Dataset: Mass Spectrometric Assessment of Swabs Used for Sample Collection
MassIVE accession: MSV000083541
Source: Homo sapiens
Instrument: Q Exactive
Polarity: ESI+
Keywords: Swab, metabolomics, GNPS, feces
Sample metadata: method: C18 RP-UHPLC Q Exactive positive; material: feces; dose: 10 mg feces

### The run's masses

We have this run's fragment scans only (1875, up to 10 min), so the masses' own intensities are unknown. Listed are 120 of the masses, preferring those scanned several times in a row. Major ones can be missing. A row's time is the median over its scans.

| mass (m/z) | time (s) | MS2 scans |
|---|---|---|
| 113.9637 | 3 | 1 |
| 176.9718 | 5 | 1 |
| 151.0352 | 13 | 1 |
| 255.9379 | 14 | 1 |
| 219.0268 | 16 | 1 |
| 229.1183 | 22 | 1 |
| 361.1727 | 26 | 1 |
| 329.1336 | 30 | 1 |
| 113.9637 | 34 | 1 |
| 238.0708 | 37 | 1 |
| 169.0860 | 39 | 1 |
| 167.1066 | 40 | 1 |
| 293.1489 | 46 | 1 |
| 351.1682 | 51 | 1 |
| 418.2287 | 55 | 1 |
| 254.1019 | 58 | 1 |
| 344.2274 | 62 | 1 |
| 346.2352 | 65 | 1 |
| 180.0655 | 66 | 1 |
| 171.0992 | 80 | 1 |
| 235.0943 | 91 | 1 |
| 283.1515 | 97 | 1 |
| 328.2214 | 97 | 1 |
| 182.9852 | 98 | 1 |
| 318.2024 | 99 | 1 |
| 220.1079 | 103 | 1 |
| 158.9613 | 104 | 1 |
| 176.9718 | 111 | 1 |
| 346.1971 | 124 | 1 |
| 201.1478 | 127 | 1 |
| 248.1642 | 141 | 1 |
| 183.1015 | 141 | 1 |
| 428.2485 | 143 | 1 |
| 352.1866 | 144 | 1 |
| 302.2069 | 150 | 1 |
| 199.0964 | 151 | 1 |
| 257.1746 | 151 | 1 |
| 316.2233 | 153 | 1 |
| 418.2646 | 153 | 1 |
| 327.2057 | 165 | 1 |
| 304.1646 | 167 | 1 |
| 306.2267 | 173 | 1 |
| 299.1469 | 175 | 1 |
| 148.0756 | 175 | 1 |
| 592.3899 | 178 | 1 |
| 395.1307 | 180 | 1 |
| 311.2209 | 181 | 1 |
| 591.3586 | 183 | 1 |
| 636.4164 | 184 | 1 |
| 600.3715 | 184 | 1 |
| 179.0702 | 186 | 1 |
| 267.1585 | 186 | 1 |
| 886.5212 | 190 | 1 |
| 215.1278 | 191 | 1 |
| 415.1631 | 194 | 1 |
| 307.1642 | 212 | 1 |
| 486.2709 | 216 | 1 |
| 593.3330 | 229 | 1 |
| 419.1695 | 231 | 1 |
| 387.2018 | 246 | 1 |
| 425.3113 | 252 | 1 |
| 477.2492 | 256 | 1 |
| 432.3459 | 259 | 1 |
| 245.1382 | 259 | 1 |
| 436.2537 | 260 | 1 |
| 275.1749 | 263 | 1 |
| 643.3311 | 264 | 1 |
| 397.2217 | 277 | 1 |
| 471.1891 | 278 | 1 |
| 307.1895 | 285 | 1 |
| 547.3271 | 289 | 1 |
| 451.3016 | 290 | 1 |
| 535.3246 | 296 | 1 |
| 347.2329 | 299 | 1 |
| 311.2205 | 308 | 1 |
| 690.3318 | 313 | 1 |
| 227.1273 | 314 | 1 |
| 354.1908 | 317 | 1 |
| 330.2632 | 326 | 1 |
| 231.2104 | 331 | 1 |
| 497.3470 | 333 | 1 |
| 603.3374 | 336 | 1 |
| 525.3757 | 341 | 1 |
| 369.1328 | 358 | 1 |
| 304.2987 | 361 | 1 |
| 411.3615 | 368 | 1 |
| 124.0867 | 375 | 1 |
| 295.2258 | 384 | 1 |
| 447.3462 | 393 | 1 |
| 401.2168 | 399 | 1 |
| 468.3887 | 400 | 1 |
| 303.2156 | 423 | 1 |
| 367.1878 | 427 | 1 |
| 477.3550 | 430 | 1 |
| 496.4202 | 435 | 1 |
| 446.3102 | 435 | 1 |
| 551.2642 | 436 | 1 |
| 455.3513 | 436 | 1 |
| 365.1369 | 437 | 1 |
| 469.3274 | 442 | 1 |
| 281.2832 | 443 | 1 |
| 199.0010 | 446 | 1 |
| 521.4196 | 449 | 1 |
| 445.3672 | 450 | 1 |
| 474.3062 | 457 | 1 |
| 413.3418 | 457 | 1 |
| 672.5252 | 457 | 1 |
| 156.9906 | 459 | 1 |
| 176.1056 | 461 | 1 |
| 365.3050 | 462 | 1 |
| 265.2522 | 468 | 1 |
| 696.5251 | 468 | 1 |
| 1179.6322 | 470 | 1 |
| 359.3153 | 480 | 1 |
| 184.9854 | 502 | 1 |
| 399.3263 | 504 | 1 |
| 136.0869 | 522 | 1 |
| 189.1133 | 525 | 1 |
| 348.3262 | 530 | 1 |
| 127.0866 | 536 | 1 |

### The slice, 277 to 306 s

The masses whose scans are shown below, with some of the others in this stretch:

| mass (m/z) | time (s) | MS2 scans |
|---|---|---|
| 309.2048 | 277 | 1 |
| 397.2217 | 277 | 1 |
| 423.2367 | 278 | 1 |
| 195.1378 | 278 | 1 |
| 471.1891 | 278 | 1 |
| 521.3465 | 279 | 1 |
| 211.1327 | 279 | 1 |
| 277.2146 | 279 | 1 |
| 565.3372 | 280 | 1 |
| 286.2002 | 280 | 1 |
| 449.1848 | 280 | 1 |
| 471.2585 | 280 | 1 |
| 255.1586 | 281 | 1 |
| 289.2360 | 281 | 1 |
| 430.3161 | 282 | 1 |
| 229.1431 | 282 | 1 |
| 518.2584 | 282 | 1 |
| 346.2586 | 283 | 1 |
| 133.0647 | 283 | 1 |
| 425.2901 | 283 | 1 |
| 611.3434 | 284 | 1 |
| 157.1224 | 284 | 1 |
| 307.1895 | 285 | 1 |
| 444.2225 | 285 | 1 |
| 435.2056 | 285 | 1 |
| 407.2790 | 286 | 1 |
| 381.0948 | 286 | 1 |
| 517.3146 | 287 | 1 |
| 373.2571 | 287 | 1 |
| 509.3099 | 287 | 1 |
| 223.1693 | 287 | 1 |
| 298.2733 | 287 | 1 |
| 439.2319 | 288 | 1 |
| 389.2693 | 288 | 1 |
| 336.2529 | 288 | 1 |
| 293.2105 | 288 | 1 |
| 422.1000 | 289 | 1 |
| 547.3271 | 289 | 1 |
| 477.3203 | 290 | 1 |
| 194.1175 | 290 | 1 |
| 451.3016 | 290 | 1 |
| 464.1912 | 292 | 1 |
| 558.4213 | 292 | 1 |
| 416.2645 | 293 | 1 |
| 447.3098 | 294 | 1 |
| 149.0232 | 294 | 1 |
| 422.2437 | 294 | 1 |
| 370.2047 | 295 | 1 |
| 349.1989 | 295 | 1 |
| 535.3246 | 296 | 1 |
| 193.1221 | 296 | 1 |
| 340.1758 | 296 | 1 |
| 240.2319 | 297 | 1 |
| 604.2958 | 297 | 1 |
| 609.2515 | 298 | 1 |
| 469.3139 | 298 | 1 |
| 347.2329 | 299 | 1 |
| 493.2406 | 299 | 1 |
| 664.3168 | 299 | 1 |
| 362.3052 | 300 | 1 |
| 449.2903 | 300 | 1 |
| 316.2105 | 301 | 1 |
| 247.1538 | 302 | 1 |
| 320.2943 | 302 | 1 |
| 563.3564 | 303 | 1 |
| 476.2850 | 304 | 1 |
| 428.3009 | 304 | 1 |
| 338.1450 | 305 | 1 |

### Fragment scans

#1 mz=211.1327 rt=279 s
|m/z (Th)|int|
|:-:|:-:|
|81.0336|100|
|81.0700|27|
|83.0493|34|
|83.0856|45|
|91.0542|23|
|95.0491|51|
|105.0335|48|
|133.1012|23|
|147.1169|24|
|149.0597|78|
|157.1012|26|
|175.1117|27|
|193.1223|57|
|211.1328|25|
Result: The ion is C12H19O3+.
Peaks: 81.0336 C5H5O+; 81.0700 C6H9+; 83.0493 C5H7O+; 83.0856 C6H11+; 91.0542 C7H7+; 95.0491 C6H7O+; 105.0335 C7H5O+; 133.1012 C10H13+ (loss of C2H6O3); 147.1169 C11H15+ (loss of CH2O2 + H2O); 149.0597 C9H9O2+; 157.1012 C12H13+ (loss of 3 H2O); 175.1117 C12H15O+ (loss of 2 H2O); 193.1223 C12H17O2+ (loss of H2O); 211.1328 C12H19O3+ (precursor)

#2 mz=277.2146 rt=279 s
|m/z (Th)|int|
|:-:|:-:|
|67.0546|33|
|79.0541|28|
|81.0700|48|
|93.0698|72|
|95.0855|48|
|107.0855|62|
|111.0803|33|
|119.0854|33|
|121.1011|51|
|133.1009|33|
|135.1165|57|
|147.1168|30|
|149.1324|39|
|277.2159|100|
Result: The ion is C18H29O2+.
Peaks: 67.0546 C5H7+; 79.0541 C6H7+; 81.0700 C6H9+; 93.0698 C7H9+; 95.0855 C7H11+; 107.0855 C8H11+; 111.0803 C7H11O+; 119.0854 C9H11+; 121.1011 C9H13+; 133.1009 C10H13+; 135.1165 C10H15+; 147.1168 C11H15+; 149.1324 C11H17+; 277.2159 C18H29O2+ (precursor)

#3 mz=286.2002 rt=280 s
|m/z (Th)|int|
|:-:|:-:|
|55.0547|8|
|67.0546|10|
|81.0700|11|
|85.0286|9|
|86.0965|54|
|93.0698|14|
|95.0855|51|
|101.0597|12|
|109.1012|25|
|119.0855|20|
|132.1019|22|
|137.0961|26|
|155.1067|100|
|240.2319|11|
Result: The ion is C15H28NO4+. Likely class: Carboxylic acids and derivatives.
Peaks: 55.0547 C4H7+; 67.0546 C5H7+; 81.0700 C6H9+; 85.0286 C4H5O2+; 86.0965 C5H12N+; 93.0698 C7H9+; 95.0855 C7H11+; 101.0597 C5H9O2+; 109.1012 C8H13+; 119.0855 C9H11+; 132.1019 C6H14NO2+; 137.0961 C9H13O+; 155.1067 C9H15O2+

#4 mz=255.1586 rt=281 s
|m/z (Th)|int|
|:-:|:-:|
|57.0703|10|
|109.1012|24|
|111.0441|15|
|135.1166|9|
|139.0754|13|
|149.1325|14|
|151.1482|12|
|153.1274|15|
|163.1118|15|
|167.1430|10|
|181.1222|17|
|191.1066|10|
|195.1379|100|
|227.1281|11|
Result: The ion is C14H23O4+.
Peaks: 57.0703 C4H9+; 109.1012 C8H13+; 111.0441 C6H7O2+; 135.1166 C10H15+; 139.0754 C8H11O2+; 149.1325 C11H17+; 151.1482 C11H19+; 153.1274 C10H17O+; 163.1118 C11H15O+ (loss of C3H8O3); 167.1430 C11H19O+ (loss of C3H4O3); 181.1222 C11H17O2+ (loss of C3H6O2); 191.1066 C12H15O2+; 195.1379 C12H19O2+ (loss of C2H4O2); 227.1281 C12H19O4+ (loss of C2H4)

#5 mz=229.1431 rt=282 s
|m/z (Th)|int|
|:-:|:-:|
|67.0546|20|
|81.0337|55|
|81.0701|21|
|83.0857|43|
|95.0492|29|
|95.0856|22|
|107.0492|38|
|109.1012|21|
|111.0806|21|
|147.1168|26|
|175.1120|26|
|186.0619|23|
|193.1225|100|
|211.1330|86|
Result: C12H21O4+; most likely C12H20O4 as [M+H]+. No structure assigned.
Possible structures for C12H20O4 [M+H]+ (probability): 9,12-Dioxo-dodecanoic acid, O=CCCC(=O)CCCCCCCC(=O)O: 18%; 7-(3-hydroxy-6-oxabicyclo[3.1.0]hexan-2-yl)heptanoic acid, O=C(O)CCCCCCC1C(O)CC2OC21: 4%; other: 78%
Peaks: 67.0546 C5H7+; 81.0337 C5H5O+; 81.0701 C6H9+; 83.0857 C6H11+; 95.0492 C6H7O+; 95.0856 C7H11+; 107.0492 C7H7O+; 109.1012 C8H13+; 111.0806 C7H11O+; 147.1168 C11H15+; 175.1120 C12H15O+ (loss of 3 H2O); 193.1225 C12H17O2+ (loss of 2 H2O); 211.1330 C12H19O3+ (loss of H2O)

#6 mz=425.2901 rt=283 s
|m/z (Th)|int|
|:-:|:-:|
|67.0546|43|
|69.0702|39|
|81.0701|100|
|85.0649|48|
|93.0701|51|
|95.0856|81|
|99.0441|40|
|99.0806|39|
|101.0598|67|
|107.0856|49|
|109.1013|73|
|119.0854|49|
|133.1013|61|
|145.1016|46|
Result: C24H41O6+; most likely C24H40O6 as [M+H]+. No structure assigned.
Peaks: 67.0546 C5H7+; 69.0702 C5H9+; 81.0701 C6H9+; 85.0649 C5H9O+; 93.0701 C7H9+; 95.0856 C7H11+; 99.0441 C5H7O2+; 99.0806 C6H11O+; 101.0598 C5H9O2+; 107.0856 C8H11+; 109.1013 C8H13+; 119.0854 C9H11+; 133.1013 C10H13+; 145.1016 C11H13+

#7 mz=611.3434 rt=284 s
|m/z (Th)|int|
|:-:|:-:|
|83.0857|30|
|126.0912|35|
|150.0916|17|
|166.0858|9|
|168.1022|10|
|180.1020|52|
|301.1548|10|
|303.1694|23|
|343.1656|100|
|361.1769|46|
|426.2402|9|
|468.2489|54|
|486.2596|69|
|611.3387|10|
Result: C33H47N4O7+; most likely C33H46N4O7 as [M+H]+. No structure assigned. Likely class: Tetrapyrroles and derivatives.
Peaks: 83.0857 C6H11+; 126.0912 C7H12NO+; 150.0916 C9H12NO+; 166.0858 C9H12NO2+; 168.1022 C9H14NO2+; 180.1020 C10H14NO2+; 301.1548 C17H21N2O3+; 303.1694 C17H23N2O3+; 343.1656 C19H23N2O4+; 361.1769 C19H25N2O5+; 468.2489 C26H34N3O5+; 486.2596 C26H36N3O6+; 611.3387 C33H47N4O7+ (precursor)

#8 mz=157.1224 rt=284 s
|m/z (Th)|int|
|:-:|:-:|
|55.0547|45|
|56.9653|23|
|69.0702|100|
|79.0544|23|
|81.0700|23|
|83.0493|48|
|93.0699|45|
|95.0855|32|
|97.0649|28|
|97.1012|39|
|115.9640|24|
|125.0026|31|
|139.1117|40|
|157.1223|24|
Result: The ion is C9H17O2+.
Peaks: 55.0547 C4H7+; 69.0702 C5H9+ (loss of C4H8O2); 79.0544 C6H7+; 81.0700 C6H9+ (loss of C3H8O2); 83.0493 C5H7O+ (loss of C4H10O); 93.0699 C7H9+; 95.0855 C7H11+ (loss of C2H6O2); 97.0649 C6H9O+ (loss of C3H8O); 97.1012 C7H13+ (loss of C2H4O2); 139.1117 C9H15O+ (loss of H2O); 157.1223 C9H17O2+ (precursor)

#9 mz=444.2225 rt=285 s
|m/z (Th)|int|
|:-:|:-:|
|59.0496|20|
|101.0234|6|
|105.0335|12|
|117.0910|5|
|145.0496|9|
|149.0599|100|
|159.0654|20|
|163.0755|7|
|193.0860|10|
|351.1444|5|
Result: C21H34NO9+; most likely C21H30O9 as [M+NH4]+. No structure assigned. Likely class: Benzene and substituted derivatives.
Peaks: 59.0496 C3H7O+; 101.0234 C4H5O3+; 105.0335 C7H5O+; 117.0910 C6H13O2+; 145.0496 C6H9O4+; 149.0599 C9H9O2+; 159.0654 C7H11O4+; 163.0755 C10H11O2+; 193.0860 C11H13O3+; 351.1444 C18H23O7+

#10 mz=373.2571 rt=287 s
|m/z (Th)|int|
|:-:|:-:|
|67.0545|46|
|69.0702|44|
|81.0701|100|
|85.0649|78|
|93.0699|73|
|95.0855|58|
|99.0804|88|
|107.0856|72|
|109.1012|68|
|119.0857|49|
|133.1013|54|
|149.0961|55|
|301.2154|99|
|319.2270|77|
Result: C20H37O6+; most likely C20H36O6 as [M+H]+. No structure assigned.
Peaks: 67.0545 C5H7+; 69.0702 C5H9+; 81.0701 C6H9+; 85.0649 C5H9O+; 93.0699 C7H9+; 95.0855 C7H11+; 99.0804 C6H11O+; 107.0856 C8H11+; 109.1012 C8H13+; 119.0857 C9H11+; 133.1013 C10H13+; 149.0961 C10H13O+; 301.2154 C20H29O2+; 319.2270 C20H31O3+ (loss of 3 H2O)

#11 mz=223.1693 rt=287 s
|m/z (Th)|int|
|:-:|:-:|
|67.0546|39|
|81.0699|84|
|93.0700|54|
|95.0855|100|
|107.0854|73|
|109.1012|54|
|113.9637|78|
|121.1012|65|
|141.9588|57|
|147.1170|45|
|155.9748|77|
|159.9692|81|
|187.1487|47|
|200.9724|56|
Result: The ion is C14H23O2+.
Peaks: 67.0546 C5H7+; 81.0699 C6H9+; 93.0700 C7H9+; 95.0855 C7H11+; 107.0854 C8H11+; 109.1012 C8H13+; 121.1012 C9H13+; 147.1170 C11H15+ (loss of C3H8O2); 187.1487 C14H19+ (loss of 2 H2O)

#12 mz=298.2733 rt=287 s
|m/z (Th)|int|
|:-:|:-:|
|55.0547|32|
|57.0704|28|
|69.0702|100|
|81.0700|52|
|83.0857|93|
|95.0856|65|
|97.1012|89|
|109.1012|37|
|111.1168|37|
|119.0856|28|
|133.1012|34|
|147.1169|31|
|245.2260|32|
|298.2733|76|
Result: The ion is C18H36NO2+.
Peaks: 55.0547 C4H7+; 57.0704 C4H9+; 69.0702 C5H9+; 81.0700 C6H9+; 83.0857 C6H11+; 95.0856 C7H11+; 97.1012 C7H13+; 109.1012 C8H13+; 111.1168 C8H15+; 119.0856 C9H11+; 133.1012 C10H13+; 147.1169 C11H15+; 245.2260 C18H29+ (loss of 2 H2O + NH3); 298.2733 C18H36NO2+ (precursor)

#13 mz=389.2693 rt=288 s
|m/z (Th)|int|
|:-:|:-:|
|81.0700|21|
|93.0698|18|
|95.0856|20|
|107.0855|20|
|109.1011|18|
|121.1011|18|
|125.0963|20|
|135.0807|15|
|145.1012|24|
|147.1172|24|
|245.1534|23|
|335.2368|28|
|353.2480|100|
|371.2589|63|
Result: Comes out with scan 6, and the two masses fit one molecule, C24H40O6, as [M+H]+ there and [M+H-2H2O]+ here. The ion is then C24H37O4+.
Peaks: 81.0700 C6H9+; 93.0698 C7H9+; 95.0856 C7H11+; 107.0855 C8H11+; 109.1011 C8H13+; 121.1011 C9H13+; 125.0963 C8H13O+; 135.0807 C9H11O+; 145.1012 C11H13+; 147.1172 C11H15+; 335.2368 C24H31O+ (loss of 3 H2O); 353.2480 C24H33O2+ (loss of 2 H2O); 371.2589 C24H35O3+ (loss of H2O)

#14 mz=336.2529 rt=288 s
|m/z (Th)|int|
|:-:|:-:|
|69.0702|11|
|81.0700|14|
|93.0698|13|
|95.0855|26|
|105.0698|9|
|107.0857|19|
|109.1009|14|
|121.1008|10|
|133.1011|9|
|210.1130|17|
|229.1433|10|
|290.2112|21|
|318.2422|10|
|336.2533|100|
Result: The ion is C20H34NO3+.
Peaks: 69.0702 C5H9+; 81.0700 C6H9+; 93.0698 C7H9+; 95.0855 C7H11+; 105.0698 C8H9+; 107.0857 C8H11+; 109.1009 C8H13+; 121.1008 C9H13+; 133.1011 C10H13+; 210.1130 C11H16NO3+; 290.2112 C18H28NO2+ (loss of C2H6O); 318.2422 C20H32NO2+ (loss of H2O); 336.2533 C20H34NO3+ (precursor)

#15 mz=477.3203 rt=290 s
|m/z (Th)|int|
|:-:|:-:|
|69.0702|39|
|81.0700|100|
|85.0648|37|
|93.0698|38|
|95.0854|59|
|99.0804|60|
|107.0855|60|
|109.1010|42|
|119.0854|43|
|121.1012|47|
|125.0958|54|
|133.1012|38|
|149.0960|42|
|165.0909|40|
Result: Ion formula probably C28H45O6+. A better scan would help confirm this.
Peaks: 69.0702 C5H9+; 81.0700 C6H9+; 85.0648 C5H9O+; 93.0698 C7H9+; 95.0854 C7H11+; 99.0804 C6H11O+; 107.0855 C8H11+; 109.1010 C8H13+; 119.0854 C9H11+; 121.1012 C9H13+; 125.0958 C8H13O+; 133.1012 C10H13+; 149.0960 C10H13O+; 165.0909 C10H13O2+

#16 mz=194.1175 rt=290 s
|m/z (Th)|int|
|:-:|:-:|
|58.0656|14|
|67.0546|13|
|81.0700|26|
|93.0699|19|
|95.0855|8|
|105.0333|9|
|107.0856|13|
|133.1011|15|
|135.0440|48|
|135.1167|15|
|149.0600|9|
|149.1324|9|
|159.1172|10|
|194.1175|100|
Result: The ion is C11H16NO2+.
Peaks: 58.0656 C3H8N+; 67.0546 C5H7+; 81.0700 C6H9+; 93.0699 C7H9+; 95.0855 C7H11+ (loss of C4H5NO2); 105.0333 C7H5O+ (loss of C4H11NO); 107.0856 C8H11+ (loss of C3H5NO2); 133.1011 C10H13+ (loss of CH3NO2); 135.0440 C8H7O2+ (loss of C3H9N); 135.1167 C10H15+ (loss of CHNO2); 149.0600 C9H9O2+ (loss of C2H7N); 194.1175 C11H16NO2+ (precursor)

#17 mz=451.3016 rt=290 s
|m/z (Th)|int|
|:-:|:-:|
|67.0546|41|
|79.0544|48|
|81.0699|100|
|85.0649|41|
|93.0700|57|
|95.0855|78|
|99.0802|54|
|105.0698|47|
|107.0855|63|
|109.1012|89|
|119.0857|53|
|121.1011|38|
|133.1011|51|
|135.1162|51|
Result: Ion formula probably C21H43N2O8+. This ion alone may not settle the call.
Peaks: 67.0546 C5H7+; 79.0544 C6H7+; 81.0699 C6H9+; 85.0649 C5H9O+; 93.0700 C7H9+; 95.0855 C7H11+; 99.0802 C6H11O+; 105.0698 C8H9+; 107.0855 C8H11+; 109.1012 C8H13+; 119.0857 C9H11+; 121.1011 C9H13+; 133.1011 C10H13+; 135.1162 C10H15+

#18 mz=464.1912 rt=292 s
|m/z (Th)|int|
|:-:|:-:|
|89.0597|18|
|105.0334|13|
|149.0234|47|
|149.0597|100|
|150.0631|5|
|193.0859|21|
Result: C23H30NO9+; most likely C23H26O9 as [M+NH4]+. No structure assigned. Likely class: Benzene and substituted derivatives.
Possible structures for C23H26O9 [M+NH4]+ (probability): O=C(OCCOCCOC(=O)c1ccccc1C(=O)OCCOCCO)c1ccccc1 (in silico): 23%; other: 77%
Peaks: 89.0597 C4H9O2+; 105.0334 C7H5O+; 149.0234 C8H5O3+; 149.0597 C9H9O2+; 193.0859 C11H13O3+

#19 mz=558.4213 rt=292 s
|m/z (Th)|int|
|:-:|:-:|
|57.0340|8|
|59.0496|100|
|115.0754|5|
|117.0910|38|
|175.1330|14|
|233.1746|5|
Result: PPG (9), CC(O)COC(C)COC(C)COC(C)COC(C)COC(C)COC(C)COC(C)COC(C)CO; C27H56O10, [M+NH4]+. No standard was run. Likely class: Organooxygen compounds.
Possible structures for C27H56O10 [M+NH4]+ (probability): PPG (9), CC(O)COC(C)COC(C)COC(C)COC(C)COC(C)COC(C)COC(C)COC(C)CO: 97%; other: 3%
Peaks: 57.0340 C3H5O+; 59.0496 C3H7O+; 115.0754 C6H11O2+; 117.0910 C6H13O2+; 175.1330 C9H19O3+; 233.1746 C12H25O4+

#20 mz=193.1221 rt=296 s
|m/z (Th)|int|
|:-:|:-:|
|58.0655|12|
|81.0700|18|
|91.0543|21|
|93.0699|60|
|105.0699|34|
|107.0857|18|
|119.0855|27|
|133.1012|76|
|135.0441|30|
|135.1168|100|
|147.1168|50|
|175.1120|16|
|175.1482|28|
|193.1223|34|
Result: The ion is C12H17O2+.
Peaks: 81.0700 C6H9+; 91.0543 C7H7+; 93.0699 C7H9+; 105.0699 C8H9+ (loss of C4H8O2); 107.0857 C8H11+ (loss of C4H6O2); 119.0855 C9H11+ (loss of C3H6O2); 133.1012 C10H13+ (loss of C2H4O2); 135.0441 C8H7O2+ (loss of C4H10); 135.1168 C10H15+ (loss of C2H2O2); 147.1168 C11H15+ (loss of CH2O2); 175.1120 C12H15O+ (loss of H2O); 193.1223 C12H17O2+ (precursor)

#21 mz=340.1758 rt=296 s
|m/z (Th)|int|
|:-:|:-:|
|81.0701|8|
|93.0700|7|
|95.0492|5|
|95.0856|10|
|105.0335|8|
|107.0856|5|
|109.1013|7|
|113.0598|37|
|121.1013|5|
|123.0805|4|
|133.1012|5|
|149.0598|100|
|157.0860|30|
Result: C17H26NO6+; most likely C17H22O6 as [M+NH4]+. No structure assigned. Likely class: Benzene and substituted derivatives.
Possible structures for C17H22O6 [M+NH4]+ (probability): CC(=O)CCCC(=O)OCCOCCOC(=O)c1ccccc1 (in silico): 16%; other: 84%
Peaks: 81.0701 C6H9+; 93.0700 C7H9+; 95.0492 C6H7O+; 95.0856 C7H11+; 105.0335 C7H5O+; 107.0856 C8H11+; 109.1013 C8H13+; 113.0598 C6H9O2+; 121.1013 C9H13+; 123.0805 C8H11O+; 133.1012 C10H13+; 149.0598 C9H9O2+; 157.0860 C8H13O3+

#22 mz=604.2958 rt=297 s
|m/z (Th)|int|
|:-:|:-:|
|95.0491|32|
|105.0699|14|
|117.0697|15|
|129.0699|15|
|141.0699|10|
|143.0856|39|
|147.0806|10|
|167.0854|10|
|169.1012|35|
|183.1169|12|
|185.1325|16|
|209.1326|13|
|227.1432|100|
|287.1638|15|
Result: C28H46NO13+; most likely C28H42O13 as [M+NH4]+. No structure assigned.
Peaks: 95.0491 C6H7O+; 105.0699 C8H9+; 117.0697 C9H9+; 129.0699 C10H9+; 141.0699 C11H9+; 143.0856 C11H11+; 147.0806 C10H11O+; 167.0854 C13H11+; 169.1012 C13H13+; 183.1169 C14H15+; 185.1325 C14H17+; 209.1326 C16H17+; 227.1432 C16H19O+; 287.1638 C18H23O3+

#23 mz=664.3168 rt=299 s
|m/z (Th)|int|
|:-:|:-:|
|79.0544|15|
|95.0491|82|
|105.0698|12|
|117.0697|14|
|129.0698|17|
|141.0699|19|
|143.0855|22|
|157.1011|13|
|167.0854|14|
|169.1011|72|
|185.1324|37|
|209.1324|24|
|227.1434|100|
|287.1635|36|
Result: C30H50NO15+; most likely C30H46O15 as [M+NH4]+. No structure assigned.
Peaks: 79.0544 C6H7+; 95.0491 C6H7O+; 105.0698 C8H9+; 117.0697 C9H9+; 129.0698 C10H9+; 141.0699 C11H9+; 143.0855 C11H11+; 157.1011 C12H13+; 167.0854 C13H11+; 169.1011 C13H13+; 185.1324 C14H17+; 209.1324 C16H17+; 227.1434 C16H19O+; 287.1635 C18H23O3+

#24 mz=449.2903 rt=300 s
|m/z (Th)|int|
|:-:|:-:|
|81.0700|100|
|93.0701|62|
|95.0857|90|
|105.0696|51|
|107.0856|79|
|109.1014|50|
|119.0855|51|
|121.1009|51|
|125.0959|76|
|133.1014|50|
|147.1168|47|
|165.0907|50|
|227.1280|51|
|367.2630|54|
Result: Ion formula probably C26H41O6+.
Peaks: 81.0700 C6H9+; 93.0701 C7H9+; 95.0857 C7H11+; 105.0696 C8H9+; 107.0856 C8H11+; 109.1014 C8H13+; 119.0855 C9H11+; 121.1009 C9H13+; 125.0959 C8H13O+; 133.1014 C10H13+; 147.1168 C11H15+; 165.0907 C10H13O2+; 227.1280 C12H19O4+; 367.2630 C25H35O2+

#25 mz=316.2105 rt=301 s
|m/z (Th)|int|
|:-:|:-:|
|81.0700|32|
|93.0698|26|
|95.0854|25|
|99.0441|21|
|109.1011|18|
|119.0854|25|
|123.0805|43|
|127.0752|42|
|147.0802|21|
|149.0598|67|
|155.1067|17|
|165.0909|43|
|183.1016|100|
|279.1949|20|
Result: C16H30NO5+; most likely C16H26O5 as [M+NH4]+. No structure assigned.
Peaks: 81.0700 C6H9+; 93.0698 C7H9+; 95.0854 C7H11+; 99.0441 C5H7O2+; 109.1011 C8H13+; 119.0854 C9H11+; 123.0805 C8H11O+; 127.0752 C7H11O2+; 147.0802 C10H11O+; 149.0598 C9H9O2+; 155.1067 C9H15O2+; 165.0909 C10H13O2+; 183.1016 C10H15O3+

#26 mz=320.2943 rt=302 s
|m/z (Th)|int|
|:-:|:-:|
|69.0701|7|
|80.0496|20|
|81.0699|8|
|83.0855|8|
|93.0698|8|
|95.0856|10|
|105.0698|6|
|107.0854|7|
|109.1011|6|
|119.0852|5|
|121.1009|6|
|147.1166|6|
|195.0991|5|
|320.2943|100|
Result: Ion formula probably C21H38NO+.
Peaks: 69.0701 C5H9+; 80.0496 C5H6N+; 81.0699 C6H9+; 83.0855 C6H11+; 93.0698 C7H9+; 95.0856 C7H11+; 105.0698 C8H9+; 107.0854 C8H11+; 109.1011 C8H13+; 119.0852 C9H11+; 121.1009 C9H13+; 147.1166 C11H15+; 320.2943 C21H38NO+ (precursor)

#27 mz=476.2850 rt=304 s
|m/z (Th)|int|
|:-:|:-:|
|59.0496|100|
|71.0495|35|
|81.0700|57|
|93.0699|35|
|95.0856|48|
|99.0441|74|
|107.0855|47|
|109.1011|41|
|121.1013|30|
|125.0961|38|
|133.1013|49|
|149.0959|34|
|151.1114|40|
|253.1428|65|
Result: C23H42NO9+; most likely C23H38O9 as [M+NH4]+. No structure assigned.
Peaks: 59.0496 C3H7O+; 71.0495 C4H7O+; 81.0700 C6H9+; 93.0699 C7H9+; 95.0856 C7H11+; 99.0441 C5H7O2+; 107.0855 C8H11+; 109.1011 C8H13+; 121.1013 C9H13+; 125.0961 C8H13O+; 133.1013 C10H13+; 149.0959 C10H13O+; 151.1114 C10H15O+; 253.1428 C14H21O4+

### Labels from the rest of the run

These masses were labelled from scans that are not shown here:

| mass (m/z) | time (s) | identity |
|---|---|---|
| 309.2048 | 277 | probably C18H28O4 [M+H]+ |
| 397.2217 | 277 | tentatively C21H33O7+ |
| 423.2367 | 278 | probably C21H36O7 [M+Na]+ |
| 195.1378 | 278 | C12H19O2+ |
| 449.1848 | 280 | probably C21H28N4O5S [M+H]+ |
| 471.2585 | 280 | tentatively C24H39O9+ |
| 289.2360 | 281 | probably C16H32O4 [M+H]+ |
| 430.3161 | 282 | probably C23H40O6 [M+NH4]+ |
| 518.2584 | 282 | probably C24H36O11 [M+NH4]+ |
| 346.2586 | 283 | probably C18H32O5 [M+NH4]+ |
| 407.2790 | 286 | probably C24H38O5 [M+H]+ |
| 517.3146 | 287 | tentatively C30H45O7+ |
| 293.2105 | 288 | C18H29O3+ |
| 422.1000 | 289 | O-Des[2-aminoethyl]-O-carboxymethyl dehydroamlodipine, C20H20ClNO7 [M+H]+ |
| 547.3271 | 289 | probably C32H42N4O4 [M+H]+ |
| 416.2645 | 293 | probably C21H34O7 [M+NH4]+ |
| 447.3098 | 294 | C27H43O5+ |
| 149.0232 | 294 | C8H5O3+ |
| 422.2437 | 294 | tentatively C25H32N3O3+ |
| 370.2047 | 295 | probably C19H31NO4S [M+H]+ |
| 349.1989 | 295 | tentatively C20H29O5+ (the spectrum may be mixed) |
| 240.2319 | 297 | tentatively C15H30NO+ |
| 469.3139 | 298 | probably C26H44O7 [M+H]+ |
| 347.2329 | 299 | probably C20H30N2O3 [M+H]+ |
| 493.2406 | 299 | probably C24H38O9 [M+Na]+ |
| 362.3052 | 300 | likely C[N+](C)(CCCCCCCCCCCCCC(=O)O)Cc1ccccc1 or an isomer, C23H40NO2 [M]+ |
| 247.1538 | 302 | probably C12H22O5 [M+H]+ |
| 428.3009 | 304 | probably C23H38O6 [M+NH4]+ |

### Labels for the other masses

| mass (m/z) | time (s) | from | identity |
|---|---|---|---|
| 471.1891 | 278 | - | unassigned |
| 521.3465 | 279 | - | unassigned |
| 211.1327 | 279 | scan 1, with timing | probably [M+H-H2O]+ of the molecule that gives 229.1431 (C12H20O4) |
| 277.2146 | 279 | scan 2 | C18H29O2+ |
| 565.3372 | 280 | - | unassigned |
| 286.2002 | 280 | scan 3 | C15H28NO4+ |
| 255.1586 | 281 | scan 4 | C14H23O4+ |
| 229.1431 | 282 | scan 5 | probably C12H20O4 [M+H]+ |
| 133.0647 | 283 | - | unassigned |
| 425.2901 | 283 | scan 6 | probably C24H40O6 [M+H]+ |
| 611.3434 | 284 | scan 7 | probably C33H46N4O7 [M+H]+ |
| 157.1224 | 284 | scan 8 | C9H17O2+ |
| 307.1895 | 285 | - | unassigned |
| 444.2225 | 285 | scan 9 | probably C21H30O9 [M+NH4]+ |
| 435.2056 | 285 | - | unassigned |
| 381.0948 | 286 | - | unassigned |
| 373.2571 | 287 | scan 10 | probably C20H36O6 [M+H]+ |
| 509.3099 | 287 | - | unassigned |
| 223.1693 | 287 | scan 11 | C14H23O2+ |
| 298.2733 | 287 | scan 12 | C18H36NO2+ |
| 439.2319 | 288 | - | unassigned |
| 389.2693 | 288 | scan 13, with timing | probably [M+H-2H2O]+ of the molecule that gives 425.2901 (C24H40O6) |
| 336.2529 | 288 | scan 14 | C20H34NO3+ |
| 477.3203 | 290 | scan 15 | tentatively C28H45O6+ |
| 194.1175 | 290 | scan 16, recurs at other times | C11H16NO2+ (perhaps background, or a peak's tail) |
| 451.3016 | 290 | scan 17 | tentatively C21H43N2O8+ |
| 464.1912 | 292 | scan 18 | probably C23H26O9 [M+NH4]+ |
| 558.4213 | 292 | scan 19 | PPG (9), C27H56O10 [M+NH4]+, usually a lab contaminant |
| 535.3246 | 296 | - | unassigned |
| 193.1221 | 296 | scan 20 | C12H17O2+ |
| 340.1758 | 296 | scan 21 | probably C17H22O6 [M+NH4]+ |
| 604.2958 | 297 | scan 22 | probably C28H42O13 [M+NH4]+ |
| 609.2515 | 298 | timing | probably [M+Na]+ of the molecule that gives 604.2958 (C28H42O13) |
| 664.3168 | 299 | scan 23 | probably C30H46O15 [M+NH4]+ |
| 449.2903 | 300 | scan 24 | tentatively C26H41O6+ |
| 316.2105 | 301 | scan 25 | probably C16H26O5 [M+NH4]+ |
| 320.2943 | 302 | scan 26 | tentatively C21H38NO+ |
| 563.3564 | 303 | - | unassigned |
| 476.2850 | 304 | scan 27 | probably C23H38O9 [M+NH4]+ |
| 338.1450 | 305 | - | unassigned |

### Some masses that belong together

- At 282 s, 2 masses probably come from one molecule, C12H20O4: 229.1431 [M+H]+ and 211.1327 [M+H-H2O]+.
- At 283 s, 2 masses probably come from one molecule, C24H40O6: 425.2901 [M+H]+ and 389.2693 [M+H-2H2O]+.
- At 297 s, 2 masses probably come from one molecule, C28H42O13: 604.2958 [M+NH4]+ and 609.2515 [M+Na]+.